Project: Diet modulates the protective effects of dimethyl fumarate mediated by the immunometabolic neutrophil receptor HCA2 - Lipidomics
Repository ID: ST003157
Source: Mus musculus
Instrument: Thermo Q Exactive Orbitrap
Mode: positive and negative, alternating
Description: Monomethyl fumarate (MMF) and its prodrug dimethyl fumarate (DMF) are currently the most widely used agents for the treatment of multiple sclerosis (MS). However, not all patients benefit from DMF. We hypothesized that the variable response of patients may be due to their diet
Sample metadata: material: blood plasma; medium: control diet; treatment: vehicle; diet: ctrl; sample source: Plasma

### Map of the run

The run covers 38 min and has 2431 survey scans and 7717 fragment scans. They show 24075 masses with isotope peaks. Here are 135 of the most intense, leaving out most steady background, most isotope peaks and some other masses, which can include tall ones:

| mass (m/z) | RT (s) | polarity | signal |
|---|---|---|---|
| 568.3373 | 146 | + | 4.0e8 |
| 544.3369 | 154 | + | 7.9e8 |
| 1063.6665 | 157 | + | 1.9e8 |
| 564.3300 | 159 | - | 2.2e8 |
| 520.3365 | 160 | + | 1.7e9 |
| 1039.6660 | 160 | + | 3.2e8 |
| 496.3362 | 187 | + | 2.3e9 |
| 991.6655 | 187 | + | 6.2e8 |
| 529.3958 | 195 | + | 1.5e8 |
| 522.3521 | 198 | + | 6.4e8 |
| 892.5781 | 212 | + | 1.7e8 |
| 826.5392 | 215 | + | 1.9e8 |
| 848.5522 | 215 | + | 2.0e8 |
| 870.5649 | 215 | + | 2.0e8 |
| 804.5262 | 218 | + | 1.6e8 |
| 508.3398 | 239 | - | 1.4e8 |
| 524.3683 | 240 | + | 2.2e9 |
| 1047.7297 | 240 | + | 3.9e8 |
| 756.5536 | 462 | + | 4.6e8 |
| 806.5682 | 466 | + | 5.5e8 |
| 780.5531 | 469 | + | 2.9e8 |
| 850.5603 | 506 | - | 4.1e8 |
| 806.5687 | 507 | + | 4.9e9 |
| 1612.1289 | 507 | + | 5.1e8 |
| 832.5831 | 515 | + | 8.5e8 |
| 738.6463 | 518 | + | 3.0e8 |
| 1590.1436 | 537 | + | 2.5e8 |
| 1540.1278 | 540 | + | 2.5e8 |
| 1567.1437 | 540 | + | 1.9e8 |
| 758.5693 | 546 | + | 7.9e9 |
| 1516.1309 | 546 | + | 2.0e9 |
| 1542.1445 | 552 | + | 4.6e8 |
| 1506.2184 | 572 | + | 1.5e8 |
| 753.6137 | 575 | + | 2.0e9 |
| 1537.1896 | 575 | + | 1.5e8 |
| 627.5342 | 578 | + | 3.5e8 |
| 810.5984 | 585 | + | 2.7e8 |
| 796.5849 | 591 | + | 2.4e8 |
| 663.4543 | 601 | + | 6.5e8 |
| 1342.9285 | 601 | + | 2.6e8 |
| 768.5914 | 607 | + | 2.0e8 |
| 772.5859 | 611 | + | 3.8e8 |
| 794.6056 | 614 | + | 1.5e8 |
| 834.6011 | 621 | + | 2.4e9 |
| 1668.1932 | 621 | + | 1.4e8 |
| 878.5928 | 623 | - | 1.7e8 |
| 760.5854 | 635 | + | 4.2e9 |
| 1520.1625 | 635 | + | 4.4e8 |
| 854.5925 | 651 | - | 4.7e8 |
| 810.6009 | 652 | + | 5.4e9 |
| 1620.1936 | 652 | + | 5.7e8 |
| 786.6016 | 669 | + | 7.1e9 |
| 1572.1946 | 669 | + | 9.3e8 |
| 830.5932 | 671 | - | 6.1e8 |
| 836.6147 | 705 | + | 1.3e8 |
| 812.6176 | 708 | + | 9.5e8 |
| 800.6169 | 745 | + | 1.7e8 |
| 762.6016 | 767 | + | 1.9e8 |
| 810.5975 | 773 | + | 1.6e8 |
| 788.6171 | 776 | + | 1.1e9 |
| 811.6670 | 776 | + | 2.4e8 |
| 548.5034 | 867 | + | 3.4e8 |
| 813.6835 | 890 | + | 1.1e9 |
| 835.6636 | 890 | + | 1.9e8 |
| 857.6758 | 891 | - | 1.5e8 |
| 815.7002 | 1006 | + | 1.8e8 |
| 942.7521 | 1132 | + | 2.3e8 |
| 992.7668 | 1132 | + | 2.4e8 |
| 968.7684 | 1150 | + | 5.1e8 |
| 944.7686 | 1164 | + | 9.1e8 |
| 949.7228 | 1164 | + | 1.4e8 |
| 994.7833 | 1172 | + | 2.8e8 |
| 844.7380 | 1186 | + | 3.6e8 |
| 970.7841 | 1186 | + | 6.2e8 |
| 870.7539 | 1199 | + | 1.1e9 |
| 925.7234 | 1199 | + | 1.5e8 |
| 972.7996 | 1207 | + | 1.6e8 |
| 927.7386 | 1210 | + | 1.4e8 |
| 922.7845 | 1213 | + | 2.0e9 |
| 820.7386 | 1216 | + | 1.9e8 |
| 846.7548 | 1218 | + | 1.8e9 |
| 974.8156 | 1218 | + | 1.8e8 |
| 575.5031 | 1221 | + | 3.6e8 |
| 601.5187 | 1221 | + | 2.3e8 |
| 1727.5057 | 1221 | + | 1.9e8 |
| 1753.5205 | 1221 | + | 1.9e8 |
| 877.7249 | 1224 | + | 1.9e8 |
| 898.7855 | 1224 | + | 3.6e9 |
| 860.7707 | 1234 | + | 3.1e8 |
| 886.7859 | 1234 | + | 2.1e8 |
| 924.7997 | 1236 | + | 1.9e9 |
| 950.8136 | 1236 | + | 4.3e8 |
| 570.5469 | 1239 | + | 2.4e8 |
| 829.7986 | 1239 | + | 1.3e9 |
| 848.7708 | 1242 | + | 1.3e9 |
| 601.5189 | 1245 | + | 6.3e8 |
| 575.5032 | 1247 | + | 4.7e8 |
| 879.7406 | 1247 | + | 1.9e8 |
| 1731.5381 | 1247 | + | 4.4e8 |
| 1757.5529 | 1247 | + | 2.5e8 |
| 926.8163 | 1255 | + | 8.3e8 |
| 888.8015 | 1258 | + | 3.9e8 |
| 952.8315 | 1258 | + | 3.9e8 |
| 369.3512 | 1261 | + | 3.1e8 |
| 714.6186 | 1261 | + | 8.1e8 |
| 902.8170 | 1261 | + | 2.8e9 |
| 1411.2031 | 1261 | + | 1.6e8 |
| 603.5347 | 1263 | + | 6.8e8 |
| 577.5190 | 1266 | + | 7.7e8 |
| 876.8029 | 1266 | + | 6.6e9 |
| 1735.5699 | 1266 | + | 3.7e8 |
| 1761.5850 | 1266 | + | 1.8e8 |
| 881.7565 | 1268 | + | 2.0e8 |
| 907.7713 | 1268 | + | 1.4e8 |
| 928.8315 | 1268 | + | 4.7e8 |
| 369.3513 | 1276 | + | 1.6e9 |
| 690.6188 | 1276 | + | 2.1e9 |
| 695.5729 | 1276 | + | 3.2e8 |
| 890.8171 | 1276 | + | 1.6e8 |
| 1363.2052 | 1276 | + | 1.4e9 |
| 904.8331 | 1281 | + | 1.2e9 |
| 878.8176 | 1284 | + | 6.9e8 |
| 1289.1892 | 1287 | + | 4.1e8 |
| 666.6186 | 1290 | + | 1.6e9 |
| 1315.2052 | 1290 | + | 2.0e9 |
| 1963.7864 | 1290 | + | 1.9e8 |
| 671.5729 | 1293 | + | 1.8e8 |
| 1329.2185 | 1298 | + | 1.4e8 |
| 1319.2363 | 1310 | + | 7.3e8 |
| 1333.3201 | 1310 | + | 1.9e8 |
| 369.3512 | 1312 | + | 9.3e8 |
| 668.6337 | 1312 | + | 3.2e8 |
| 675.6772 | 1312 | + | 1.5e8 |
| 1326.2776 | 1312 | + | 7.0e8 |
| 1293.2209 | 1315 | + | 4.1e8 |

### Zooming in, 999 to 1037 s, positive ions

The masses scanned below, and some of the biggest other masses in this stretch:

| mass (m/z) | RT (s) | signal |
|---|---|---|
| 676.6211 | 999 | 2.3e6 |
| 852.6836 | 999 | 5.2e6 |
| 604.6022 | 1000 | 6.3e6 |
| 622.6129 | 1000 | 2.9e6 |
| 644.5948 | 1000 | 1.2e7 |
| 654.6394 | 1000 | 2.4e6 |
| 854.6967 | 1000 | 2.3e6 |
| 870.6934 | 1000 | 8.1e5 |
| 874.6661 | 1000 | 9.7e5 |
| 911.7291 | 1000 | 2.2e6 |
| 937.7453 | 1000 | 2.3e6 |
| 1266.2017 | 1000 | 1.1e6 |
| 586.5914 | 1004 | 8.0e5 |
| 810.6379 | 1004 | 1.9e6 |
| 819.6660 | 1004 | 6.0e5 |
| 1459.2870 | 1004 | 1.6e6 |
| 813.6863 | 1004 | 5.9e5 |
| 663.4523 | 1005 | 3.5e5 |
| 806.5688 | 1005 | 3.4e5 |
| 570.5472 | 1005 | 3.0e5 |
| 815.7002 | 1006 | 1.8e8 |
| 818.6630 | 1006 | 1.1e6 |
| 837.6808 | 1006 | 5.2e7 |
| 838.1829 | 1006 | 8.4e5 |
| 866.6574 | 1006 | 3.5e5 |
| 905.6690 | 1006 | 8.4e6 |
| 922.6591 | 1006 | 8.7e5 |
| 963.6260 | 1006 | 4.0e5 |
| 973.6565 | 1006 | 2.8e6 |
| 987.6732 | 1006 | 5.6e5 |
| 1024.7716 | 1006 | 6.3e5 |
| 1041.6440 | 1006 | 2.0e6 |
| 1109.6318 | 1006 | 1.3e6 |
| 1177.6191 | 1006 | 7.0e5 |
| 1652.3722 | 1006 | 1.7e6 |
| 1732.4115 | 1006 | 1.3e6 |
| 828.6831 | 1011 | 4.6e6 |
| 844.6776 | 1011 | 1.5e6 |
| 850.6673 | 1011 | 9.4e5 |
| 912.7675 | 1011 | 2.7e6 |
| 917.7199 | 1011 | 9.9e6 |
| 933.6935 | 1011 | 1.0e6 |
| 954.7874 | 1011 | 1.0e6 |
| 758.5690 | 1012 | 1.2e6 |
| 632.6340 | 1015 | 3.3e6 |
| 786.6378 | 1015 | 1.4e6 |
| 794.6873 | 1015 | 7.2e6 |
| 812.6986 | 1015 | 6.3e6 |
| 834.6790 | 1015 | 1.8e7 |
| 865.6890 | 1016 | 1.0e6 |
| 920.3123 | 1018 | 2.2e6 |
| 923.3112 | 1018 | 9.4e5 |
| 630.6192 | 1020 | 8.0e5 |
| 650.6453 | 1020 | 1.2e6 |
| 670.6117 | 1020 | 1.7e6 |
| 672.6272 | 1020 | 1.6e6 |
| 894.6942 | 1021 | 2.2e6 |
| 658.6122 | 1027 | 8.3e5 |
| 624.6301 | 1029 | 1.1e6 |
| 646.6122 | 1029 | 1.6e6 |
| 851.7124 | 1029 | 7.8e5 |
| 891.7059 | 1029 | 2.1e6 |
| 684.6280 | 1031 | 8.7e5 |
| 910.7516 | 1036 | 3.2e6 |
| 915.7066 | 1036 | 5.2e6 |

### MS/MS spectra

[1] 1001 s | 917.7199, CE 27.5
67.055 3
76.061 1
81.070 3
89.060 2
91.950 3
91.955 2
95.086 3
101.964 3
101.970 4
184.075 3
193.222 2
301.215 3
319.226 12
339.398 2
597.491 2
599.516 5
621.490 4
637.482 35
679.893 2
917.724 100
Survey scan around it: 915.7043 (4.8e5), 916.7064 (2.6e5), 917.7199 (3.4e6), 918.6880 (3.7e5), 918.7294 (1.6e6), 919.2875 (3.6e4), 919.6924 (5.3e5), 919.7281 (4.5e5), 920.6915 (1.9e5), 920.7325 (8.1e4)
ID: Best ion formula, uncertain: C57H98NaO7+.
Annotated peaks:
67.055 C5H7+
81.070 C6H9+
95.086 C7H11+
339.398 C24H51+
917.724 precursor

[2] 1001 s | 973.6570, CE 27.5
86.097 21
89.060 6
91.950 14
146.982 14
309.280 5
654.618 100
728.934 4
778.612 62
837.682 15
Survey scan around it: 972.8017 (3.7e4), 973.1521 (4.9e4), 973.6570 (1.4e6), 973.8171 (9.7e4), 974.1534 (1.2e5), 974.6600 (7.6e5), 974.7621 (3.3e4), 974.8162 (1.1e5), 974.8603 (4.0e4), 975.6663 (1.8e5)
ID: Small ions: 89.060 C4H9O2+, 86.097 C5H12N+. Possible markers: 86.097 (leucine or isoleucine immonium). No formula scored well. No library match.

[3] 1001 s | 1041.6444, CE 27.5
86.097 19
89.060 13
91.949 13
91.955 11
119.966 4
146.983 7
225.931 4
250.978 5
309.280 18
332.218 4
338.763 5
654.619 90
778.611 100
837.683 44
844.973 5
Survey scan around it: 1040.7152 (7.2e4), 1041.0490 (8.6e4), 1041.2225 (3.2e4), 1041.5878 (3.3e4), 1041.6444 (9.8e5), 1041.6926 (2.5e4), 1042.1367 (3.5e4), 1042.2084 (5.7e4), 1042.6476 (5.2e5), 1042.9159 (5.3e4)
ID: Small ions: 89.060 C4H9O2+, 86.097 C5H12N+. Possible markers: 86.097 (leucine or isoleucine immonium). No formula scored well. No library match.

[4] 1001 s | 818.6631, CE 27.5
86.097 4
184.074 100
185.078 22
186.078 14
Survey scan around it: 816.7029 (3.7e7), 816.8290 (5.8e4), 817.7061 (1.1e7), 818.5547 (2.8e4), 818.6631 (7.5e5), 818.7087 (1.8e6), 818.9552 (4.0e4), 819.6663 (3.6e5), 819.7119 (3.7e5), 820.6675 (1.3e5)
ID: Ion C46H93NO8P+, likely [M+H]+ of C46H92NO8P; structure open. This scan alone may not settle the call. The spectrum may be mixed.
Annotated peaks:
86.097 C5H12N+
184.074 C5H15NO4P+

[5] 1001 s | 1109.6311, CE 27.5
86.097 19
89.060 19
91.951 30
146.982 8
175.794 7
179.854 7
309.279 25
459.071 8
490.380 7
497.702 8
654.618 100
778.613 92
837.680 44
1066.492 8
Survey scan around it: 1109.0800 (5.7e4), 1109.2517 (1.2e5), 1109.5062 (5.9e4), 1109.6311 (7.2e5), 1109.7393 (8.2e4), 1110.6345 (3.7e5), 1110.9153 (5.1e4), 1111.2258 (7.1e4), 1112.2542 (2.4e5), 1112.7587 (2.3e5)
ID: Small ions: 89.060 C4H9O2+, 86.097 C5H12N+. Possible markers: 89.060 (polyethylene glycol unit), 86.097 (leucine or isoleucine immonium). No formula scored well. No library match.

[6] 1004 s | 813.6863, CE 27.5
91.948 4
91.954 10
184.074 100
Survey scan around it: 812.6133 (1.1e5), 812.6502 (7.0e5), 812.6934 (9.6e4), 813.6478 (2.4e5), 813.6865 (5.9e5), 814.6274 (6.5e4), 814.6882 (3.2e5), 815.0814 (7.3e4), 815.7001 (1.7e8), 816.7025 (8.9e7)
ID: SM 42:2;O2, C47H93N2O6P, [M+H]+; sphingomyelin by its class-specific fragments.
Annotated peaks:
184.074 C5H15NO4P+

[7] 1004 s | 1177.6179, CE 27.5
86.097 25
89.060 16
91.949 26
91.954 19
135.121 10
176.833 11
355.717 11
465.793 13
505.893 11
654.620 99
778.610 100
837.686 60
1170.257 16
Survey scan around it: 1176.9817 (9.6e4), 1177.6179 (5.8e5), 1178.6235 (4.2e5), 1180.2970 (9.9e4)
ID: Small ions: 89.060 C4H9O2+, 86.097 C5H12N+. Possible markers: 89.060 (polyethylene glycol unit), 86.097 (leucine or isoleucine immonium). No formula scored well. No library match.

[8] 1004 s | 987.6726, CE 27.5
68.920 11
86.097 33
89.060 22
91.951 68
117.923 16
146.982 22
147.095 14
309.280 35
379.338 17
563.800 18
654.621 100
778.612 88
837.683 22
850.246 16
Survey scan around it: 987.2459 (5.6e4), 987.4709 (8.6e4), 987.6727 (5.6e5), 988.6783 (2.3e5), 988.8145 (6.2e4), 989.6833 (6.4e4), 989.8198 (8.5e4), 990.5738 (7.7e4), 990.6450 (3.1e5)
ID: Small ions: 89.060 C4H9O2+, 86.097 C5H12N+. Possible markers: 89.060 (polyethylene glycol unit), 86.097 (leucine or isoleucine immonium). No formula scored well. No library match.

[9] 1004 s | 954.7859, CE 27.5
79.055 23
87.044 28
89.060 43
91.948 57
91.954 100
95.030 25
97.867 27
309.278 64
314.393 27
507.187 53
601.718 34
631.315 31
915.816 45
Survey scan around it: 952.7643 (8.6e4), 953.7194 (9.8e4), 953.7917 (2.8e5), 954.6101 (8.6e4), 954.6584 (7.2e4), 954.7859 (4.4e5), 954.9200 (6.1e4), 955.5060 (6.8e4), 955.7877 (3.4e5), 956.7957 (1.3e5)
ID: Small ions: 89.060 C4H9O2+, 87.044 C4H7O2+, 79.055 C6H7+. Possible markers: 89.060 (polyethylene glycol unit). No formula scored well. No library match.

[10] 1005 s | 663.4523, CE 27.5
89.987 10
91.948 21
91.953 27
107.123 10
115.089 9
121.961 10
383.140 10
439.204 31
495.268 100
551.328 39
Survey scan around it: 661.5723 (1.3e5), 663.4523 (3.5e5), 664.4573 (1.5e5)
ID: [M+H]+ of C42H63O4P; probably Tris(2,4-di-tert-butylphenyl)phosphate, CC(C)(C)c1ccc(OP(=O)(Oc2ccc(C(C)(C)C)cc2C(C)(C)C)Oc2ccc(C(C)(C)C)cc2C(C)(C)C)c(C(C)(C)C)c1 or a near isomer.
Annotated peaks:
383.140 C22H24O4P+
439.204 C26H32O4P+
495.268 C30H40O4P+ (loss of C12H24)
551.328 C34H48O4P+ (loss of C8H16)
Ranked candidates for C42H63O4P [M+H]+:
37% Tris(2,4-di-tert-butylphenyl)phosphate, CC(C)(C)c1ccc(OP(=O)(Oc2ccc(C(C)(C)C)cc2C(C)(C)C)Oc2ccc(C(C)(C)C)cc2C(C)(C)C)c(C(C)(C)C)c1
7% tris(3,5-ditert-butylphenyl) phosphate, CC(C)(C)c1cc(OP(=O)(Oc2cc(C(C)(C)C)cc(C(C)(C)C)c2)Oc2cc(C(C)(C)C)cc(C(C)(C)C)c2)cc(C(C)(C)C)c1
56% none of these

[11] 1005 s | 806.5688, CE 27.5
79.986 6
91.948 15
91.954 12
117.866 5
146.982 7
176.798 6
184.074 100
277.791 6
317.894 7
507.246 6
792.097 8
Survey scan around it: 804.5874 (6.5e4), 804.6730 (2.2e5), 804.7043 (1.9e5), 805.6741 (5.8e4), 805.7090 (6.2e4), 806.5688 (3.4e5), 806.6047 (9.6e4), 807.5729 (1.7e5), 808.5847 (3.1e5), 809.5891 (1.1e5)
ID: Likely the lipid PC 38:6 (C46H80NO8P, [M+H]+).
Annotated peaks:
184.074 C5H15NO4P+

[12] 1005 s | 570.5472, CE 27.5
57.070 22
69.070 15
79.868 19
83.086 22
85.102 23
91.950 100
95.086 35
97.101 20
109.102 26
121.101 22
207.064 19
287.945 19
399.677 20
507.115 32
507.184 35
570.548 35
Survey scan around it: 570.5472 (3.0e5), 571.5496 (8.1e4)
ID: Small ions: 109.102 C8H13+, 97.101 C7H13+, 95.086 C7H11+, 85.102 C6H13+, 83.086 C6H11+, 69.070 C5H9+, 57.070 C4H9+. No formula scored well. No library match.

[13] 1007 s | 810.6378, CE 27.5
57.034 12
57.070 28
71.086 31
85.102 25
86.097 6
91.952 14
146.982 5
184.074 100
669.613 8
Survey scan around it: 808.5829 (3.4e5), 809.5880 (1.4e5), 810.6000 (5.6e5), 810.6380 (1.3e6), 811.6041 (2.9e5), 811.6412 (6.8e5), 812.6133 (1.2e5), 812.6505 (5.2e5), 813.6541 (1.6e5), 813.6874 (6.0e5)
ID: Best ion formula, uncertain: C47H89NO7P+.
Annotated peaks:
57.034 C3H5O+
57.070 C4H9+
71.086 C5H11+
85.102 C6H13+
86.097 C5H12N+
184.074 C5H15NO4P+

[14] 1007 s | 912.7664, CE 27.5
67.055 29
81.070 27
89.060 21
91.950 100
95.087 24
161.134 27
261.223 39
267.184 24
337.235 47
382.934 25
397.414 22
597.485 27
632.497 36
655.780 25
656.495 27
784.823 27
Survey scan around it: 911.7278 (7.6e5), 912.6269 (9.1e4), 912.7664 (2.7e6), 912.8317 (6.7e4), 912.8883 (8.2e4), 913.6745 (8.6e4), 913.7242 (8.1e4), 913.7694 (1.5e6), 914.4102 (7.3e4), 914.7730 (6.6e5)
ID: Comes out with scan 1, and together they fit one molecule, C57H98O7, as [M+Na]+ there and [M+NH4]+ here. That would make the ion C57H102NO7+.

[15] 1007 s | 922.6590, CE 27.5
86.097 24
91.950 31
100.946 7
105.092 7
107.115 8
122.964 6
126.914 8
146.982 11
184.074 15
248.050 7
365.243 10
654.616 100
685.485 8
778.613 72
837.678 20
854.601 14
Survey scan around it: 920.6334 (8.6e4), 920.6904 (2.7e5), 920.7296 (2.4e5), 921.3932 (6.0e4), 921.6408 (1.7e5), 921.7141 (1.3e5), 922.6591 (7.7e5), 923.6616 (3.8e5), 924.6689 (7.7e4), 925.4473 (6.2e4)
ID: Mass differences fit C5H8 to 854.601. Small ions: 105.092 C5H13O2+, 86.097 C5H12N+. No formula scored well. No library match.

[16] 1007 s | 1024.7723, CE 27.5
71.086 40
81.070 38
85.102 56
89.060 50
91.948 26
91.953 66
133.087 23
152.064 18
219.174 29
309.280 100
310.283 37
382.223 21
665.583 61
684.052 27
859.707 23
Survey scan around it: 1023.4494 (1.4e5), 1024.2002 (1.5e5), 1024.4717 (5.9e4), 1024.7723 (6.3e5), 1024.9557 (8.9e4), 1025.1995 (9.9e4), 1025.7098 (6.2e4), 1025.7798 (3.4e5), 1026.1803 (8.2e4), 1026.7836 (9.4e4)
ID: Small ions: 89.060 C4H9O2+, 85.102 C6H13+, 81.070 C6H9+, 71.086 C5H11+. Possible markers: 89.060 (polyethylene glycol unit). No formula scored well. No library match.

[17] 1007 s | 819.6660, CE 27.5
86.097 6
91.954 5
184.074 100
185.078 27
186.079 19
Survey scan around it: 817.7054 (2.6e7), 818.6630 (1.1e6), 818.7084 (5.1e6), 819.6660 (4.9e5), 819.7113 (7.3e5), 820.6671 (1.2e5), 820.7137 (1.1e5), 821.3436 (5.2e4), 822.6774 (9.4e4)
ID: [M+H]+ of PC 38:0, C46H92NO8P. The selected precursor is its M+1 isotope peak. The spectrum may be mixed.

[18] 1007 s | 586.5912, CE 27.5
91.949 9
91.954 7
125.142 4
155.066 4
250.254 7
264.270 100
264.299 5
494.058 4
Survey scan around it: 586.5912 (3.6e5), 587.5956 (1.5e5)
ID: Ion C40H76NO+, likely [M+H-2H2O]+ of C40H79NO3; structure open. This scan alone may not settle the call.
Annotated peaks:
250.254 C17H32N+
264.270 C18H34N+

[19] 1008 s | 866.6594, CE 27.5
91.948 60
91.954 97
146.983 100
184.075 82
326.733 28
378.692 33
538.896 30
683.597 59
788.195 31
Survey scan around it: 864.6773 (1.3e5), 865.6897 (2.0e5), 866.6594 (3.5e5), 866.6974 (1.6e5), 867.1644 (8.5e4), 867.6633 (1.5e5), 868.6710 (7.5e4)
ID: The ion is C48H94NNaO8P+. This scan alone may not settle the call.

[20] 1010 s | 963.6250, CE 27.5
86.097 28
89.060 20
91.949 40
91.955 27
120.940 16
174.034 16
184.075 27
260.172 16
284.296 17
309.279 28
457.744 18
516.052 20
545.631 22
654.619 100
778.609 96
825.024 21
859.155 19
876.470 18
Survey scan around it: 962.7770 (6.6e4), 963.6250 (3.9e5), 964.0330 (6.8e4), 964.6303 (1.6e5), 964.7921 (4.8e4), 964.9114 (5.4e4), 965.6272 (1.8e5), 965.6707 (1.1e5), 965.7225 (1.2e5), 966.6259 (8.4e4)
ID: Small ions: 89.060 C4H9O2+, 86.097 C5H12N+. Possible markers: 89.060 (polyethylene glycol unit). No formula scored well. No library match.

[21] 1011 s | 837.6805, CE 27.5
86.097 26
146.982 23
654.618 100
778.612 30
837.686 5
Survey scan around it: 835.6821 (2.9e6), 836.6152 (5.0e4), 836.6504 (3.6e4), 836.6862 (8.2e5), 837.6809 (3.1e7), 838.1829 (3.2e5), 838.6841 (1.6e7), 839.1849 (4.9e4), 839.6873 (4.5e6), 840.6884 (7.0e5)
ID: Likely the lipid SM 42:1;O2 (C47H95N2O6P, [M+Na]+).
Annotated peaks:
86.097 C5H12N+
146.982 C2H5NaO4P+
778.612 C44H86NNaO6P+ (loss of C3H9N)
837.686 precursor

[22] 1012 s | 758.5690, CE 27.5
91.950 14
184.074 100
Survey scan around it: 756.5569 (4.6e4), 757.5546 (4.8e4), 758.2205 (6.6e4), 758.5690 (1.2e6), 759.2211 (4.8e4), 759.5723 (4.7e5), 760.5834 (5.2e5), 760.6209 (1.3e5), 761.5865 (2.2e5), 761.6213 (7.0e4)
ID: Fragments are those of a phosphatidylcholine. Mass fits PC 34:2, C42H80NO8P, as [M+H]+.
Annotated peaks:
184.074 C5H15NO4P+

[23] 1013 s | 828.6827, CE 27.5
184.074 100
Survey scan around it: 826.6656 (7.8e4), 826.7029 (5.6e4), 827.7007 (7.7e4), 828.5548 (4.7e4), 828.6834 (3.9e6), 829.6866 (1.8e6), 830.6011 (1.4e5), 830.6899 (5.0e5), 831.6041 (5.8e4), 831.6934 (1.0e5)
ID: ether phosphatidylcholine; PC O-40:2; C48H94NO7P; [M+H]+.
Annotated peaks:
184.074 C5H15NO4P+

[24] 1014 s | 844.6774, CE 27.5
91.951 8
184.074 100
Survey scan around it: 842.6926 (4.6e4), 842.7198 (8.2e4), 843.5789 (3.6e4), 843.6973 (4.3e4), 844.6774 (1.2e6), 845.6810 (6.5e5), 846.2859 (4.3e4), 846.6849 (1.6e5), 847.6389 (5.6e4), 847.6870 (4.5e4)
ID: Level 3: PC 40:1 | C48H94NO8P | [M+H]+.
Annotated peaks:
184.074 C5H15NO4P+

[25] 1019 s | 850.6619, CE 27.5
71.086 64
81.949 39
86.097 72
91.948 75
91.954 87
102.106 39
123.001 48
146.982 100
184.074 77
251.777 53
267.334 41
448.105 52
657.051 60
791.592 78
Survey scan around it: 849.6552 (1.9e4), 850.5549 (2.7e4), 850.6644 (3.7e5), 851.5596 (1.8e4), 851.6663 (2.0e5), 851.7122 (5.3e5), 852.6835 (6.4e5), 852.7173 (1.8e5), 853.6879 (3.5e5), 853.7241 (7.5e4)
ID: Appears at about the same time as scan 23, and together they fit one molecule, C48H94NO7P, as [M+H]+ there and [M+Na]+ here. Tentatively the lipid PC O-40:2 (C48H94NO7P, [M+Na]+).

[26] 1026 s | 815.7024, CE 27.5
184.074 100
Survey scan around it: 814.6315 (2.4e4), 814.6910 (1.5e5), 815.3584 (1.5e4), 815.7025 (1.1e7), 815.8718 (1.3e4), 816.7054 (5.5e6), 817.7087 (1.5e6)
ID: This mass peaks at the same time as that of scan 21, and the two masses fit one molecule, C47H95N2O6P, as [M+Na]+ there and [M+H]+ here. [M+H]+ of SM 42:1;O2, C47H95N2O6P.
Annotated peaks:
184.074 C5H15NO4P+

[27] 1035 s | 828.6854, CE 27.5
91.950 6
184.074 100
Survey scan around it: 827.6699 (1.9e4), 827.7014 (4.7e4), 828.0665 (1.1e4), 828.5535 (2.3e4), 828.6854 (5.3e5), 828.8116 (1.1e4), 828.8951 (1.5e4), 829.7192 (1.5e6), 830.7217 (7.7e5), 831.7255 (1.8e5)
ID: Level 3: PC O-40:2 | C48H94NO7P | [M+H]+.
Annotated peaks:
184.074 C5H15NO4P+

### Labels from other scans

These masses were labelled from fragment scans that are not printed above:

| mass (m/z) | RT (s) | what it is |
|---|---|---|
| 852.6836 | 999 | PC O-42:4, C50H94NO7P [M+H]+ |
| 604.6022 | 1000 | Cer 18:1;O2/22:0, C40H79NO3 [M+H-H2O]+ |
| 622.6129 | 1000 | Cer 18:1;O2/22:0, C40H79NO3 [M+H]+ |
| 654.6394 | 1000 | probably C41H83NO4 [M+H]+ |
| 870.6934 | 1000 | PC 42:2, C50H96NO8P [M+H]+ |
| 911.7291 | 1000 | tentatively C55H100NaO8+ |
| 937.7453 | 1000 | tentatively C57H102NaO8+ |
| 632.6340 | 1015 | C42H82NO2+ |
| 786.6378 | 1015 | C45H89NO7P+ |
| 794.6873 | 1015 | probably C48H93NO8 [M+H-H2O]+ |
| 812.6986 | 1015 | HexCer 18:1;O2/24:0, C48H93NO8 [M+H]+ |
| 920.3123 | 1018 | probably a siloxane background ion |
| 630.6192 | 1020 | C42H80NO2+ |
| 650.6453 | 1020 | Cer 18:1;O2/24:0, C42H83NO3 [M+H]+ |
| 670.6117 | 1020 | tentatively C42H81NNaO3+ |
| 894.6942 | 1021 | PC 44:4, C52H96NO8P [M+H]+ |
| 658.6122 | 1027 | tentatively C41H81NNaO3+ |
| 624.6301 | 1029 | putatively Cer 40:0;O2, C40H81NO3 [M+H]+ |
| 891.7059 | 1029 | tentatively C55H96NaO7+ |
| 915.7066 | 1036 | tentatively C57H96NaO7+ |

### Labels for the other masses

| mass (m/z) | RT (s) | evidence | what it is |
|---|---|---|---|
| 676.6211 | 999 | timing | probably [M+Na]+ of the molecule that gives 654.6394 (C41H83NO4) |
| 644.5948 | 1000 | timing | probably [M+Na]+ of the molecule that gives 622.6129 (Cer 18:1;O2/22:0) |
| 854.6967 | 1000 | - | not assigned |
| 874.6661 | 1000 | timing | probably [M+Na]+ of the molecule that gives 852.6836 (PC O-42:4) |
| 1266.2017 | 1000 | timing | probably [2M+Na]+ of the molecule that gives 622.6129 (Cer 18:1;O2/22:0) |
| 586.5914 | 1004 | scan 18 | probably C40H79NO3 [M+H-2H2O]+ |
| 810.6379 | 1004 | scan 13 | tentatively C47H89NO7P+ |
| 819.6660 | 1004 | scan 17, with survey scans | probably an isotope peak of 818.6630 |
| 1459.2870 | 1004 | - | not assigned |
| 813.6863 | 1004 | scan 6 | SM 42:2;O2, C47H93N2O6P [M+H]+ |
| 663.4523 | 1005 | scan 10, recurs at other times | likely Tris(2,4-di-tert-butylphenyl)phosphate or an isomer, C42H63O4P [M+H]+, usually a lab contaminant (perhaps background, or a peak's tail) |
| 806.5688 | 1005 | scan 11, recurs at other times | likely PC 38:6, C46H80NO8P [M+H]+ (perhaps background, or a peak's tail) |
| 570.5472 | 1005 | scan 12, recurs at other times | not assigned (perhaps background, or a peak's tail) |
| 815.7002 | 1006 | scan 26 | SM 42:1;O2, C47H95N2O6P [M+H]+ |
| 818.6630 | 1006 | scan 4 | probably C46H92NO8P [M+H]+ (the spectrum may be mixed) |
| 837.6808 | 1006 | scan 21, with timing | probably [M+Na]+ of the molecule that gives 815.7002 (SM 42:1;O2) |
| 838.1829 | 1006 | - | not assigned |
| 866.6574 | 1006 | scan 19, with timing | probably [M+Na]+ of the molecule that gives 844.6776 (PC 40:1) |
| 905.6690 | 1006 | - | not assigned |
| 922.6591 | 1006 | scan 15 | not assigned |
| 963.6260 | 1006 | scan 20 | not assigned |
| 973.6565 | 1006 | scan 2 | not assigned |
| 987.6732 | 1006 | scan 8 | not assigned |
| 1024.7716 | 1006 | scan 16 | not assigned |
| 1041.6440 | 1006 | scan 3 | not assigned |
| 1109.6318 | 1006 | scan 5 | not assigned |
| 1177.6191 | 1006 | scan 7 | not assigned |
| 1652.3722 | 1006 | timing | probably [2M+Na]+ of the molecule that gives 815.7002 (SM 42:1;O2) |
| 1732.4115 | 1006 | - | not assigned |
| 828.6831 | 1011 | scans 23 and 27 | PC O-40:2, C48H94NO7P [M+H]+ |
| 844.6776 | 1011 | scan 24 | PC 40:1, C48H94NO8P [M+H]+ |
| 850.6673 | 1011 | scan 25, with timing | probably [M+Na]+ of the molecule that gives 828.6831 (PC O-40:2) |
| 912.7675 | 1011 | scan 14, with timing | probably [M+NH4]+ of the molecule that gives 917.7199 (tentatively C57H98O7) |
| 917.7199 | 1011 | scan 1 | tentatively C57H98NaO7+, which with 912.7675 and 933.6935 fits [M+Na]+ of C57H98O7 |
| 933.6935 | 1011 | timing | probably [M+K]+ of the molecule that gives 917.7199 (tentatively C57H98O7) |
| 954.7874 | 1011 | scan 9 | not assigned |
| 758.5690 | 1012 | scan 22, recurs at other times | PC 34:2, C42H80NO8P [M+H]+ (perhaps background, or a peak's tail) |
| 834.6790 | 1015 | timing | probably [M+Na]+ of the molecule that gives 812.6986 (HexCer 18:1;O2/24:0) |
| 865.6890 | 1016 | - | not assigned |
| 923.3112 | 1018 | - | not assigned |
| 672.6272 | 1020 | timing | probably [M+Na]+ of the molecule that gives 650.6453 (Cer 18:1;O2/24:0) |
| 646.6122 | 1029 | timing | probably [M+Na]+ of the molecule that gives 624.6301 (putatively Cer 40:0;O2) |
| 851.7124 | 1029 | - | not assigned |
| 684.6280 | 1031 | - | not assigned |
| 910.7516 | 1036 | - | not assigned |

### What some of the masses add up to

- At 999 s, 2 masses probably come from one molecule, PC O-42:4 (C50H94NO7P): 852.6836 [M+H]+ and 874.6661 [M+Na]+.
- At 1000 s, 3 masses probably come from one molecule, Cer 18:1;O2/22:0 (C40H79NO3): 622.6129 [M+H]+, 644.5948 [M+Na]+ and 1266.2017 [2M+Na]+.
- At 1000 s, 2 masses probably come from one molecule, C41H83NO4: 654.6394 [M+H]+ and 676.6211 [M+Na]+.
- At 1006 s, 3 masses probably come from one molecule, SM 42:1;O2 (C47H95N2O6P): 815.7002 [M+H]+, 837.6808 [M+Na]+ and 1652.3722 [2M+Na]+.
- At 1011 s, 2 masses probably come from one molecule, PC O-40:2 (C48H94NO7P): 828.6831 [M+H]+ and 850.6673 [M+Na]+.
- At 1011 s, 2 masses probably come from one molecule, PC 40:1 (C48H94NO8P): 844.6776 [M+H]+ and 866.6574 [M+Na]+.
- At 1011 s, 3 masses probably come from one molecule, C57H98O7: 917.7199 [M+Na]+, 912.7675 [M+NH4]+ and 933.6935 [M+K]+.
- At 1015 s, 2 masses probably come from one molecule, HexCer 18:1;O2/24:0 (C48H93NO8): 812.6986 [M+H]+ and 834.6790 [M+Na]+.
- At 1020 s, 2 masses probably come from one molecule, Cer 18:1;O2/24:0 (C42H83NO3): 650.6453 [M+H]+ and 672.6272 [M+Na]+.
- At 1029 s, 2 masses probably come from one molecule, putatively Cer 40:0;O2 (C40H81NO3): 624.6301 [M+H]+ and 646.6122 [M+Na]+.